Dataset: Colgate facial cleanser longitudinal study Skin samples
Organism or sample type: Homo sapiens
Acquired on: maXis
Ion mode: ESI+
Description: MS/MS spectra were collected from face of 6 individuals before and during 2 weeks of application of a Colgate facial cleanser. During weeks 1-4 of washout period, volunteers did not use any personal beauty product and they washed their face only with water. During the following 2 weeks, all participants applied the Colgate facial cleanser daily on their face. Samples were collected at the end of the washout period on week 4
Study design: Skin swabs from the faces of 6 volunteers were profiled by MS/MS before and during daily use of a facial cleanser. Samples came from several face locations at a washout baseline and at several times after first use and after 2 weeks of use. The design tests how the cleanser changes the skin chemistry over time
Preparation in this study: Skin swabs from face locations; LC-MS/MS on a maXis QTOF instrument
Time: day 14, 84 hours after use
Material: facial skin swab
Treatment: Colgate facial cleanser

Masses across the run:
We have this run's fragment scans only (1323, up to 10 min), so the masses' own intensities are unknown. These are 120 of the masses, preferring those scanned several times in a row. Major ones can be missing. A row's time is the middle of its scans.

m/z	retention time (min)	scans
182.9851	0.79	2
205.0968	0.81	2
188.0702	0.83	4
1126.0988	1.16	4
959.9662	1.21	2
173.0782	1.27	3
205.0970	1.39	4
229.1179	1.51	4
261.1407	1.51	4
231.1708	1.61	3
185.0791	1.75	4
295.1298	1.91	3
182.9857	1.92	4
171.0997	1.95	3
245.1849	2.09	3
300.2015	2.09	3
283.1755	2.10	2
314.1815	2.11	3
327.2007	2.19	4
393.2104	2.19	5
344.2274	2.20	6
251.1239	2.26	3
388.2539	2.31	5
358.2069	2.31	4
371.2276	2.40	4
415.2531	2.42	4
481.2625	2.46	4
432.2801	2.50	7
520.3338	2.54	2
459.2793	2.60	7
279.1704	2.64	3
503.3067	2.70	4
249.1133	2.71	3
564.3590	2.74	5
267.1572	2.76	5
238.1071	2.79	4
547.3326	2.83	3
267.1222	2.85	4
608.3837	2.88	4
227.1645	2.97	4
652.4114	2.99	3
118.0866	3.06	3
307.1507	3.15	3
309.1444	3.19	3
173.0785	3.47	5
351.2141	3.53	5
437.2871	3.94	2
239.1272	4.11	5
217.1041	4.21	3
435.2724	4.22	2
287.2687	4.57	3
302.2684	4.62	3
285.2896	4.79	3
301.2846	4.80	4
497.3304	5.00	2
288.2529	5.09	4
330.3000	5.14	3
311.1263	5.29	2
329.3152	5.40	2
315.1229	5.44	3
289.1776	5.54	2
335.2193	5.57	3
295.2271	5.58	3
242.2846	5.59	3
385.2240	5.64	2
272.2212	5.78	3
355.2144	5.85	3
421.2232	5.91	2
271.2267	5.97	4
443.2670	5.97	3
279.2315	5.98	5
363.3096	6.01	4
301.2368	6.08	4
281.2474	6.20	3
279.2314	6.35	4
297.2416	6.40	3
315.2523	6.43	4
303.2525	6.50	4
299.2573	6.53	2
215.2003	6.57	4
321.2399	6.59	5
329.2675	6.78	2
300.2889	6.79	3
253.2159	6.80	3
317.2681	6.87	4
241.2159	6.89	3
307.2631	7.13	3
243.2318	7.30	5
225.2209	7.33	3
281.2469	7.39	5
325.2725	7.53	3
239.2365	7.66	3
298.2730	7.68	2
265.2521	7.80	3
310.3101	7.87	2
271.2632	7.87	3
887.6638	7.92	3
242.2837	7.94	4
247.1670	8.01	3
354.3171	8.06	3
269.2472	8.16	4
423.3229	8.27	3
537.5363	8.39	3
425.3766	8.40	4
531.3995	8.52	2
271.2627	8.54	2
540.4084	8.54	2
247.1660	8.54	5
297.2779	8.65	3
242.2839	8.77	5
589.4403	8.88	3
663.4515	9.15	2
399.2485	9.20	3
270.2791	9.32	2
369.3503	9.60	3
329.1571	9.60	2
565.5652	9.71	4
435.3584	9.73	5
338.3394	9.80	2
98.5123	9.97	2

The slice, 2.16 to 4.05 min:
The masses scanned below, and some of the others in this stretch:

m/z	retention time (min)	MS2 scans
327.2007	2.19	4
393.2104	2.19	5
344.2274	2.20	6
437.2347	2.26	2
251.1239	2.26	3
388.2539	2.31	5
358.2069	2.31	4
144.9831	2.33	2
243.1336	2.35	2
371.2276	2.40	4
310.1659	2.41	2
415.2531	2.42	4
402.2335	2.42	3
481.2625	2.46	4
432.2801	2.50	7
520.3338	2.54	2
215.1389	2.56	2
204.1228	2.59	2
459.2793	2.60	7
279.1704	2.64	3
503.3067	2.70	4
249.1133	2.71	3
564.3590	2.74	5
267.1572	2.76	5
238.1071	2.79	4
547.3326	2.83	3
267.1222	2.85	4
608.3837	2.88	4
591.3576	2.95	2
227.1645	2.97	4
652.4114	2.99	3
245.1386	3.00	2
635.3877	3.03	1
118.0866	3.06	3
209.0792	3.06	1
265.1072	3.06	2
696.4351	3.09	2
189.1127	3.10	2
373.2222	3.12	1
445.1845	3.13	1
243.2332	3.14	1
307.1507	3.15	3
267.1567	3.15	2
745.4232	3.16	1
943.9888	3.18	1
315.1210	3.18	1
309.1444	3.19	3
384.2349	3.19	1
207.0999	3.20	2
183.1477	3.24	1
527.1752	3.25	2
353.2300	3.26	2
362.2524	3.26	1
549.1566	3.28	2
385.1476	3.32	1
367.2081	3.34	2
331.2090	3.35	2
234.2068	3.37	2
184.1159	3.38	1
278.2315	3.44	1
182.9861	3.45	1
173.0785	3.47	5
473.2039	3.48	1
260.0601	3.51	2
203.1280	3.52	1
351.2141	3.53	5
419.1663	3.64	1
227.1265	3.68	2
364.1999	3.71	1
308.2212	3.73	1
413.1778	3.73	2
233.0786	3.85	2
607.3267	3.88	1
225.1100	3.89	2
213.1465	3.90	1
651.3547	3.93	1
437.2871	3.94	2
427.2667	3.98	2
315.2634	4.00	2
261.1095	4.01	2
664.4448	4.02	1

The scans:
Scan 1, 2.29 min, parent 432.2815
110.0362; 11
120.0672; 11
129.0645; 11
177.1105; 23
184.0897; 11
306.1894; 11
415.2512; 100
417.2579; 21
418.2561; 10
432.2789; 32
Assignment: Likely Nonaethylene glycol, OCCOCCOCCOCCOCCOCCOCCOCCOCCO (C18H38O10, [M+NH4]+). A better scan would help confirm this. (p = 0.71).
Assigned peaks: 177.1105 = C8H17O4+ (*CCOCCOCCOCCO); 415.2512 = C18H39O10+; 432.2789 = C18H42NO10+ precursor
Ranked candidates for C18H38O10 [M+NH4]+: Nonaethylene glycol, OCCOCCOCCOCCOCCOCCOCCOCCOCCO: 71%; not listed: 29%

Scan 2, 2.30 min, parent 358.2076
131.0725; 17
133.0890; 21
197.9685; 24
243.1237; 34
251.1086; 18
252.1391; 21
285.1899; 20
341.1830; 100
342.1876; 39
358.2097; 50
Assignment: The ion is C15H28N5O5+. A better scan would help confirm this. (p = 0.93).
Assigned peaks: 285.1899 = C13H25N4O3+; 341.1830 = C15H25N4O5+; 358.2097 = C15H28N5O5+ precursor

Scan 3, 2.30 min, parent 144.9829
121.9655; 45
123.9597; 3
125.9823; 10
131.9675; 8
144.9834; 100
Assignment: The ion is C5H2N2NaS+.

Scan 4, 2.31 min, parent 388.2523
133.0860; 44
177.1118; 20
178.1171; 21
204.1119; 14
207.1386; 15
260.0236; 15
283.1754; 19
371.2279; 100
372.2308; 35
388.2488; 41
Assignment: Ion formula probably C16H38NO9+. Another ion of the same compound would help confirm this. (p = 0.84).
Assigned peaks: 133.0860 = C6H13O3+; 177.1118 = C8H17O4+; 207.1386 = C13H19O2+; 283.1754 = C12H27O7+; 371.2279 = C16H35O9+; 388.2488 = C16H38NO9+ precursor

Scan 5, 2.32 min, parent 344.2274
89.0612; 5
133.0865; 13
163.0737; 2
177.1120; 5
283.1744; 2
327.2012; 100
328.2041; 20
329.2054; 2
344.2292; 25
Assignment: heptaethylene glycol, OCCOCCOCCOCCOCCOCCOCCO; C14H30O8, [M+NH4]+. No standard was run. (p = 0.97). Likely class: Organooxygen compounds.
Assigned peaks: 133.0865 = C6H13O3+ (*CCOCCOCCO); 177.1120 = C8H17O4+ (*CCOCCOCCOCCO); 327.2012 = C14H31O8+; 344.2292 = C14H34NO8+ precursor
Ranked candidates for C14H30O8 [M+NH4]+: heptaethylene glycol, OCCOCCOCCOCCOCCOCCOCCO: 97%; not listed: 3%

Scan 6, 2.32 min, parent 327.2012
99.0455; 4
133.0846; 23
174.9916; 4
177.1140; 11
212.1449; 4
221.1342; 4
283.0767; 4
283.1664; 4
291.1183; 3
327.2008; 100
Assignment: Appears at about the same time as scan 5, and the two masses fit one molecule, C14H30O8, as [M+NH4]+ there and [M+H]+ here. [M+H]+ of C14H30O8; best candidate, uncertain: heptaethylene glycol, OCCOCCOCCOCCOCCOCCOCCO.

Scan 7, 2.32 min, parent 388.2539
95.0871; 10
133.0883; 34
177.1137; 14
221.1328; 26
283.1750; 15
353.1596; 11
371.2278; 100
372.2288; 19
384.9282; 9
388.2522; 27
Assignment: Ion formula probably C20H35N3NaO3+. A better scan would help confirm this. (p = 0.77).
Assigned peaks: 221.1328 = C17H17+; 371.2278 = C20H32N2NaO3+
Ranked candidates for C20H35N3O3 [M+Na]+: CCOC(=O)N1CCCC(N2CCC(C(=O)NC3(C)CCC3)CC2)CC1: 12%; C14:0 N-Acyl Histidine, CCCCCCCCCCCCCC(=O)NC(Cc1cnc[nH]1)C(=O)O: 4%; not listed: 84%

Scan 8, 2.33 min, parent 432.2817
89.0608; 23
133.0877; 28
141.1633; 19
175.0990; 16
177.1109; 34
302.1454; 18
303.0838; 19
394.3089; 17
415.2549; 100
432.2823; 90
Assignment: Ion formula probably C18H42NO10+. This spectrum alone may not be enough to confirm it. (p = 0.70).
Assigned peaks: 89.0608 = C4H9O2+; 141.1633 = C10H21+; 177.1109 = C8H17O4+; 302.1454 = C10H24NO9+; 415.2549 = C18H39O10+; 432.2823 = C18H42NO10+ precursor

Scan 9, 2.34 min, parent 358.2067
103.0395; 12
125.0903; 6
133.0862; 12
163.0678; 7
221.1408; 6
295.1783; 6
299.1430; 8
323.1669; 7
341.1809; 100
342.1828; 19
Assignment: Likely formula C15H27N5O5 ([M+H]+, ion C15H28N5O5+). A better scan would help confirm this. (p = 0.77).
Assigned peaks: 103.0395 = C4H7O3+; 133.0862 = C6H13O3+; 295.1783 = C14H23N4O3+; 341.1809 = C15H25N4O5+
Ranked candidates for C15H27N5O5 [M+H]+: CC(C)=CCN(CC1CCOC1)C(=N[N+](=O)[O-])N(C)CC(N)C(=O)O: 11%; not listed: 89%

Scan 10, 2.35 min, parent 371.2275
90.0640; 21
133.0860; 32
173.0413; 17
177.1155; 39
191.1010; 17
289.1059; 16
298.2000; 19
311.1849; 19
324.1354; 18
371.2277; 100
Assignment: The ion is C16H35O9+. A better scan would help confirm this. Much of the strong signal is not assigned to this ion.

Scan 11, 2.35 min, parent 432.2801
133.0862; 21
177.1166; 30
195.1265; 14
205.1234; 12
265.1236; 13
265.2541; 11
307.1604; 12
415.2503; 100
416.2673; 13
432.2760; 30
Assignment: Ion formula probably C18H42NO10+. Another ion of the same compound would help confirm this. (p = 0.90).
Assigned peaks: 133.0862 = C6H13O3+; 205.1234 = C13H17O2+; 415.2503 = C18H39O10+; 432.2760 = C18H42NO10+ precursor

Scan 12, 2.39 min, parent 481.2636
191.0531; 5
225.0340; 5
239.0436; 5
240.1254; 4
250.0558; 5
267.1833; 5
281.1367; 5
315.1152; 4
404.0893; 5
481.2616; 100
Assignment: Ion formula probably C20H42NaO11+. Another ion of the same compound would help confirm this.

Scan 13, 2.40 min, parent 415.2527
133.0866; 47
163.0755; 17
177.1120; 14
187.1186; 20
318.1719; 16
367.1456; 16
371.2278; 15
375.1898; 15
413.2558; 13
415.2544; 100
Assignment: Comes out with scan 1, and the two masses fit one molecule, C18H38O10, as [M+NH4]+ there and [M+H]+ here. [M+H]+ of C18H38O10; probably Nonaethylene glycol, OCCOCCOCCOCCOCCOCCOCCOCCOCCO or a near isomer.

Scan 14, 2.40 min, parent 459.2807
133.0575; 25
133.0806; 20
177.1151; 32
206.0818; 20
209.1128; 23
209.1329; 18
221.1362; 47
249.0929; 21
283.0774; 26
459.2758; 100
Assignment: The ion is C20H43O11+. A better scan would help confirm this. Much of the strong signal is not assigned to this ion.

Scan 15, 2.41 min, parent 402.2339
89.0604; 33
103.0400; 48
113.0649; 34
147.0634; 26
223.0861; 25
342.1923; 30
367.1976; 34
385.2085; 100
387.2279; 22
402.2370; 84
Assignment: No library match. Tentative formulas, best first: C20H33N3NaO4+ 0.13. Precursor loses NH3 to 385.2085, H2O + NH3 to 367.1976. Small ions: 89.0604 C4H9O2+. Commonly read as 89.0604 (polyethylene glycol unit), though other structures fit.

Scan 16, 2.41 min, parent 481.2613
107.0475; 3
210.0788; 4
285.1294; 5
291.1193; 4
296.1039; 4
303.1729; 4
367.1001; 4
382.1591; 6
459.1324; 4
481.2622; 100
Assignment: Ion formula probably C20H42NaO11+. Another ion of the same compound would help confirm this.

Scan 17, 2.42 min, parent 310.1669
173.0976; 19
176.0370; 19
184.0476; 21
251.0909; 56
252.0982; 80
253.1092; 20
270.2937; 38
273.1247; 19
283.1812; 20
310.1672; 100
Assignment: Ion formula probably C16H24NO5+. A better scan would help confirm this.

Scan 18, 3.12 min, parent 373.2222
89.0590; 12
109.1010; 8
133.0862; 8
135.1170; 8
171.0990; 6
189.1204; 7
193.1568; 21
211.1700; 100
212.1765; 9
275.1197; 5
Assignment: Likely formula C19H32O7 ([M+H]+, ion C19H33O7+). (p = 0.87). Likely class: Fatty Acyls.
Assigned peaks: 89.0590 = C4H9O2+; 109.1010 = C8H13+; 133.0862 = C6H13O3+; 135.1170 = C10H15+; 193.1568 = C13H21O+; 211.1700 = C13H23O2+

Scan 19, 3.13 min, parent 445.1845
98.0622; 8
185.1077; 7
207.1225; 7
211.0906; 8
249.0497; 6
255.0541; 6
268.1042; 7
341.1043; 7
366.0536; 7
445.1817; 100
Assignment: Ion formula probably C22H30NaO8+. A better scan would help confirm this.

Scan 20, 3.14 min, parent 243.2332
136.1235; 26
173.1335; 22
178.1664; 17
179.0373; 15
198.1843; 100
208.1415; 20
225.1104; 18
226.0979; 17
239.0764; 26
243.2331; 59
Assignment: Ion formula probably C15H31O2+. A better scan would help confirm this. Much of the strong signal is not assigned to this ion.

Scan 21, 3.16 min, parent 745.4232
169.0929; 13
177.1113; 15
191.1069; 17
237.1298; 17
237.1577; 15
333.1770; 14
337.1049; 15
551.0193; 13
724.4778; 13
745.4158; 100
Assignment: Ion formula probably C32H66NaO17+. Another ion of the same compound would help confirm this.

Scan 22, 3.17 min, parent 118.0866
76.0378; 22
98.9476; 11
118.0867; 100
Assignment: Ion formula probably C5H12NO2+. A better scan would help confirm this.

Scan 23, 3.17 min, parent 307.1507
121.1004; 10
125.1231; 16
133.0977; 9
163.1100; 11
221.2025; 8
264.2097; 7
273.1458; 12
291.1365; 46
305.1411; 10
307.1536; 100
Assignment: Ion formula probably C15H24NaO5+. A better scan would help confirm this.

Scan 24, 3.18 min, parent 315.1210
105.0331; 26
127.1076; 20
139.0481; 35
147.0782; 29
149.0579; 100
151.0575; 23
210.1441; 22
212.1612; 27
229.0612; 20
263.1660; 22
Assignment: Ion formula probably C18H19O5+. Much of the strong signal is not assigned to this ion.

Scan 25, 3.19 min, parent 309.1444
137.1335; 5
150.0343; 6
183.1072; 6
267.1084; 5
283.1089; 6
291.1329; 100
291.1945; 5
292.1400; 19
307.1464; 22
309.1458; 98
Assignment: Likely formula C15H20N2O5 ([M+H]+, ion C15H21N2O5+). (p = 0.76).
Assigned peaks: 137.1335 = C10H17+; 291.1329 = C15H19N2O4+; 309.1458 = C15H21N2O5+ precursor

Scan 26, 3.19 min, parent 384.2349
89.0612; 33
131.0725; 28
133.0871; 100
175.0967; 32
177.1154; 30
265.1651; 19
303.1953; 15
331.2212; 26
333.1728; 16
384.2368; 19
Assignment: Ion formula probably C18H35NNaO6+. Another ion of the same compound would help confirm this. (p = 0.81).
Assigned peaks: 175.0967 = C8H15O4+; 265.1651 = C12H25O6+; 384.2368 = C18H35NNaO6+ precursor

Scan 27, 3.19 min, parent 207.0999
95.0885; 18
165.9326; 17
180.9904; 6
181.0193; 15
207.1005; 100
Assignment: Ion formula probably C10H16NaO3+. A better scan would help confirm this.

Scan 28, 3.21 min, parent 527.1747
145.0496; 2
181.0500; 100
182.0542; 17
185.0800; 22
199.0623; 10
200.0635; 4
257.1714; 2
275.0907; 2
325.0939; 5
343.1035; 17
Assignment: [M+H]+ of C24H30O13; a weak lead is COc1cc(C(=O)OCC2OC(Oc3cc(OC)c(OC)c(OC)c3)C(O)C(O)C2O)cc(OC)c1O or something close to it. (p = 0.52). Likely class: Tannins.
Assigned peaks: 181.0500 = C9H9O4+; 185.0800 = C9H13O4+; 325.0939 = C15H17O8+; 343.1035 = C15H19O9+
Ranked candidates for C24H30O13 [M+H]+: COc1cc(C(=O)OCC2OC(Oc3cc(OC)c(OC)c(OC)c3)C(O)C(O)C2O)cc(OC)c1O: 12%; COc1cc(OC)c(OC2OC(COC(=O)c3cc(OC)c(O)c(OC)c3)C(O)C(O)C2O)c(OC)c1 (in silico): 4%; not listed: 84%

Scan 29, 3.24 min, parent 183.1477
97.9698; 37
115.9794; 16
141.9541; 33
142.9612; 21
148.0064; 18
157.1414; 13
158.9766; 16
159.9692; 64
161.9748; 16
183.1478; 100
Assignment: The ion is C10H19N2O+. A better scan would help confirm this. Much of the strong signal is not assigned to this ion.

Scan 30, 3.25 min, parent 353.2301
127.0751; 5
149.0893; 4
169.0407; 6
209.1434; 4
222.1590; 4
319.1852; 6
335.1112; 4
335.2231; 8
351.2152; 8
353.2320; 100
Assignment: Ion formula probably C20H33O5+. A better scan would help confirm this.

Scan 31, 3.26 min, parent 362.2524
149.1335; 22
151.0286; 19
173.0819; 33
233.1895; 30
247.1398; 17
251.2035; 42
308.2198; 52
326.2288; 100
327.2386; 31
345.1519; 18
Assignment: The ion is C18H36NO6+. A better scan would help confirm this.

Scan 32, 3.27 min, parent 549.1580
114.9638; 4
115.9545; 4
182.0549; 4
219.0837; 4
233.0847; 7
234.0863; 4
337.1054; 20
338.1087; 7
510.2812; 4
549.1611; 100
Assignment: Appears at about the same time as scan 28, and together they fit one molecule, C24H30O13, as [M+H]+ there and [M+Na]+ here. The ion is then C24H30NaO13+.

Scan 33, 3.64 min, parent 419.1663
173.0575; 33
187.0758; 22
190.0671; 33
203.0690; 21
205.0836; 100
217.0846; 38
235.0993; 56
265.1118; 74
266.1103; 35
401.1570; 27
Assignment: The ion is C22H27O8+. A better scan would help confirm this. Much of the strong signal is not assigned to this ion.

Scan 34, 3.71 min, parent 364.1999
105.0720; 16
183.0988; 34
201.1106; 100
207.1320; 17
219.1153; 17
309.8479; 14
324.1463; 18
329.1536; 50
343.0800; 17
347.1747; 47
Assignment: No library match. No formula scored well. Precursor loses NH3 to 347.1747.

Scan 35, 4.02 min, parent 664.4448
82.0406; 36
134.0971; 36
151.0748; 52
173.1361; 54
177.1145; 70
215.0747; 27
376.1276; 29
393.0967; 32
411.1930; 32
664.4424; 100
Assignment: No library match. No formula scored well. Small ions: 134.0971 C9H12N+.

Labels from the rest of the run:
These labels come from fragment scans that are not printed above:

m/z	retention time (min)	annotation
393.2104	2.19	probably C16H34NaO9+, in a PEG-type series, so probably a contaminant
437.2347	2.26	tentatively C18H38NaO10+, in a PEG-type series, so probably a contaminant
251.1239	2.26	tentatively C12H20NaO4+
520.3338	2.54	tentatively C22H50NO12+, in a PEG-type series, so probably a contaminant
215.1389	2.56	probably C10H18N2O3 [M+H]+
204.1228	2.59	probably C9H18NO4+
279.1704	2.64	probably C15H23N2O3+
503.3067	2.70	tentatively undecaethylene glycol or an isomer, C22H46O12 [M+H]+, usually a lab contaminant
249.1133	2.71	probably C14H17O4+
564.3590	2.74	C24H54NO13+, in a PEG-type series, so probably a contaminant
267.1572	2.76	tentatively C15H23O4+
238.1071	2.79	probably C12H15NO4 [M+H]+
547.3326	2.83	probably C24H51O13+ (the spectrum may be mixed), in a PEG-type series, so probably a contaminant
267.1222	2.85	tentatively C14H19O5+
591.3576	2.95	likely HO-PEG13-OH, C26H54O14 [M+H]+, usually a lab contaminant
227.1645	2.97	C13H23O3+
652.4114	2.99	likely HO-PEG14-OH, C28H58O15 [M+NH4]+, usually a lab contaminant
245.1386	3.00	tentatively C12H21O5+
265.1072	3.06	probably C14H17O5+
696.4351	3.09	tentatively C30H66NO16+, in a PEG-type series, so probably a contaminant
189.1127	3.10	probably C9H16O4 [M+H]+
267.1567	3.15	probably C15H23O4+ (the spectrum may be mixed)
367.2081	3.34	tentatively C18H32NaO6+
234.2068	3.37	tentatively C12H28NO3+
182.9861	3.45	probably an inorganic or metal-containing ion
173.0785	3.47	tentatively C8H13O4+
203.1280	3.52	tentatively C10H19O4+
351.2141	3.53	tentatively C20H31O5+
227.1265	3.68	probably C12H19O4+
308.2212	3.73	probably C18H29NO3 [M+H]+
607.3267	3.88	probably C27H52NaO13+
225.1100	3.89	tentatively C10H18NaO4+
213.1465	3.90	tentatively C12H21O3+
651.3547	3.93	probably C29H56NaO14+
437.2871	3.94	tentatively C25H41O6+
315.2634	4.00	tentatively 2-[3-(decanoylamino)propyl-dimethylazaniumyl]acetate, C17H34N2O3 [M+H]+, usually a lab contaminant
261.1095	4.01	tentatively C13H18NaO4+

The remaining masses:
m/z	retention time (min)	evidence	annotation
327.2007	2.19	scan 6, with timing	probably [M+H]+ of the molecule that gives 344.2274 (heptaethylene glycol), usually a lab contaminant
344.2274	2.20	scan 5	heptaethylene glycol, C14H30O8 [M+NH4]+, usually a lab contaminant
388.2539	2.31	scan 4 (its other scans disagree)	tentatively C16H38NO9+
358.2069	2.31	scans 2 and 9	probably C15H27N5O5 [M+H]+
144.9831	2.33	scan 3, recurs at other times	probably C5H2N2NaS+ (perhaps background, or a peak's tail)
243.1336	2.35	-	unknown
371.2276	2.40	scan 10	probably C16H35O9+ (the spectrum may be mixed), in a PEG-type series, so probably a contaminant
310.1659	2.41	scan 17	tentatively C16H24NO5+
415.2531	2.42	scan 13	likely Nonaethylene glycol or an isomer, C18H38O10 [M+H]+, usually a lab contaminant
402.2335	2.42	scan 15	unknown
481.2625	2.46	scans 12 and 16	tentatively C20H42NaO11+, in a PEG-type series, so probably a contaminant
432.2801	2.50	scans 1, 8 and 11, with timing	probably [M+NH4]+ of the molecule that gives 415.2531 (likely Nonaethylene glycol or an isomer), usually a lab contaminant
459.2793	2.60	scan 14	probably C20H43O11+ (the spectrum may be mixed), in a PEG-type series, so probably a contaminant
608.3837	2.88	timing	probably [M+NH4]+ of the molecule that gives 591.3576 (likely HO-PEG13-OH), usually a lab contaminant
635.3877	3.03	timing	probably [M+H]+ of the molecule that gives 652.4114 (likely HO-PEG14-OH), usually a lab contaminant
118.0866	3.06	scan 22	tentatively C5H12NO2+
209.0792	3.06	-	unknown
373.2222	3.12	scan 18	probably C19H32O7 [M+H]+
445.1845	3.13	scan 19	tentatively C22H30NaO8+
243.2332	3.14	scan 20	tentatively C15H31O2+ (the spectrum may be mixed)
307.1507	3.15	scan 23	tentatively C15H24NaO5+
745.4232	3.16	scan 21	tentatively C32H66NaO17+
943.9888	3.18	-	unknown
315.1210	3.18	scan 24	tentatively C18H19O5+ (the spectrum may be mixed)
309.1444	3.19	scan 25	probably C15H20N2O5 [M+H]+
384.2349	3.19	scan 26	tentatively C18H35NNaO6+
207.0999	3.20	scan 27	tentatively C10H16NaO3+
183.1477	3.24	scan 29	probably C10H19N2O+ (the spectrum may be mixed)
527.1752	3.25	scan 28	tentatively COc1cc(C(=O)OCC2OC(Oc3cc(OC)c(OC)c(OC)c3)C(O)C(O)C2O)cc(OC)c1O or an isomer, C24H30O13 [M+H]+
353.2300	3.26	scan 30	tentatively C20H33O5+
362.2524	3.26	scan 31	probably C18H36NO6+
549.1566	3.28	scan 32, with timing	probably [M+Na]+ of the molecule that gives 527.1752 (C24H30O13)
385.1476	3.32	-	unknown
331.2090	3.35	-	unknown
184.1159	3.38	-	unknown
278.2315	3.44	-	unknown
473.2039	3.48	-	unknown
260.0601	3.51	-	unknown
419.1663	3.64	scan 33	probably C22H27O8+ (the spectrum may be mixed)
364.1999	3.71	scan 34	unknown
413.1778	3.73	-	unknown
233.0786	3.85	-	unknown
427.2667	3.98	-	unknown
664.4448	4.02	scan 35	unknown

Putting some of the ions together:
- At 2.20 min, 2 masses probably come from one molecule, heptaethylene glycol (C14H30O8), usually a lab contaminant: 344.2274 [M+NH4]+ and 327.2007 [M+H]+.
- At 2.42 min, 2 masses probably come from one molecule, likely Nonaethylene glycol or an isomer (C18H38O10), usually a lab contaminant: 415.2531 [M+H]+ and 432.2801 [M+NH4]+.
- At 2.95 min, 2 masses probably come from one molecule, likely HO-PEG13-OH (C26H54O14), usually a lab contaminant: 591.3576 [M+H]+ and 608.3837 [M+NH4]+.
- At 2.99 min, 2 masses probably come from one molecule, likely HO-PEG14-OH (C28H58O15), usually a lab contaminant: 652.4114 [M+NH4]+ and 635.3877 [M+H]+.
- At 3.25 min, 2 masses probably come from one molecule, tentatively COc1cc(C(=O)OCC2OC(Oc3cc(OC)c(OC)c(OC)c3)C(O)C(O)C2O)cc(OC)c1O or an isomer (C24H30O13): 527.1752 [M+H]+ and 549.1566 [M+Na]+.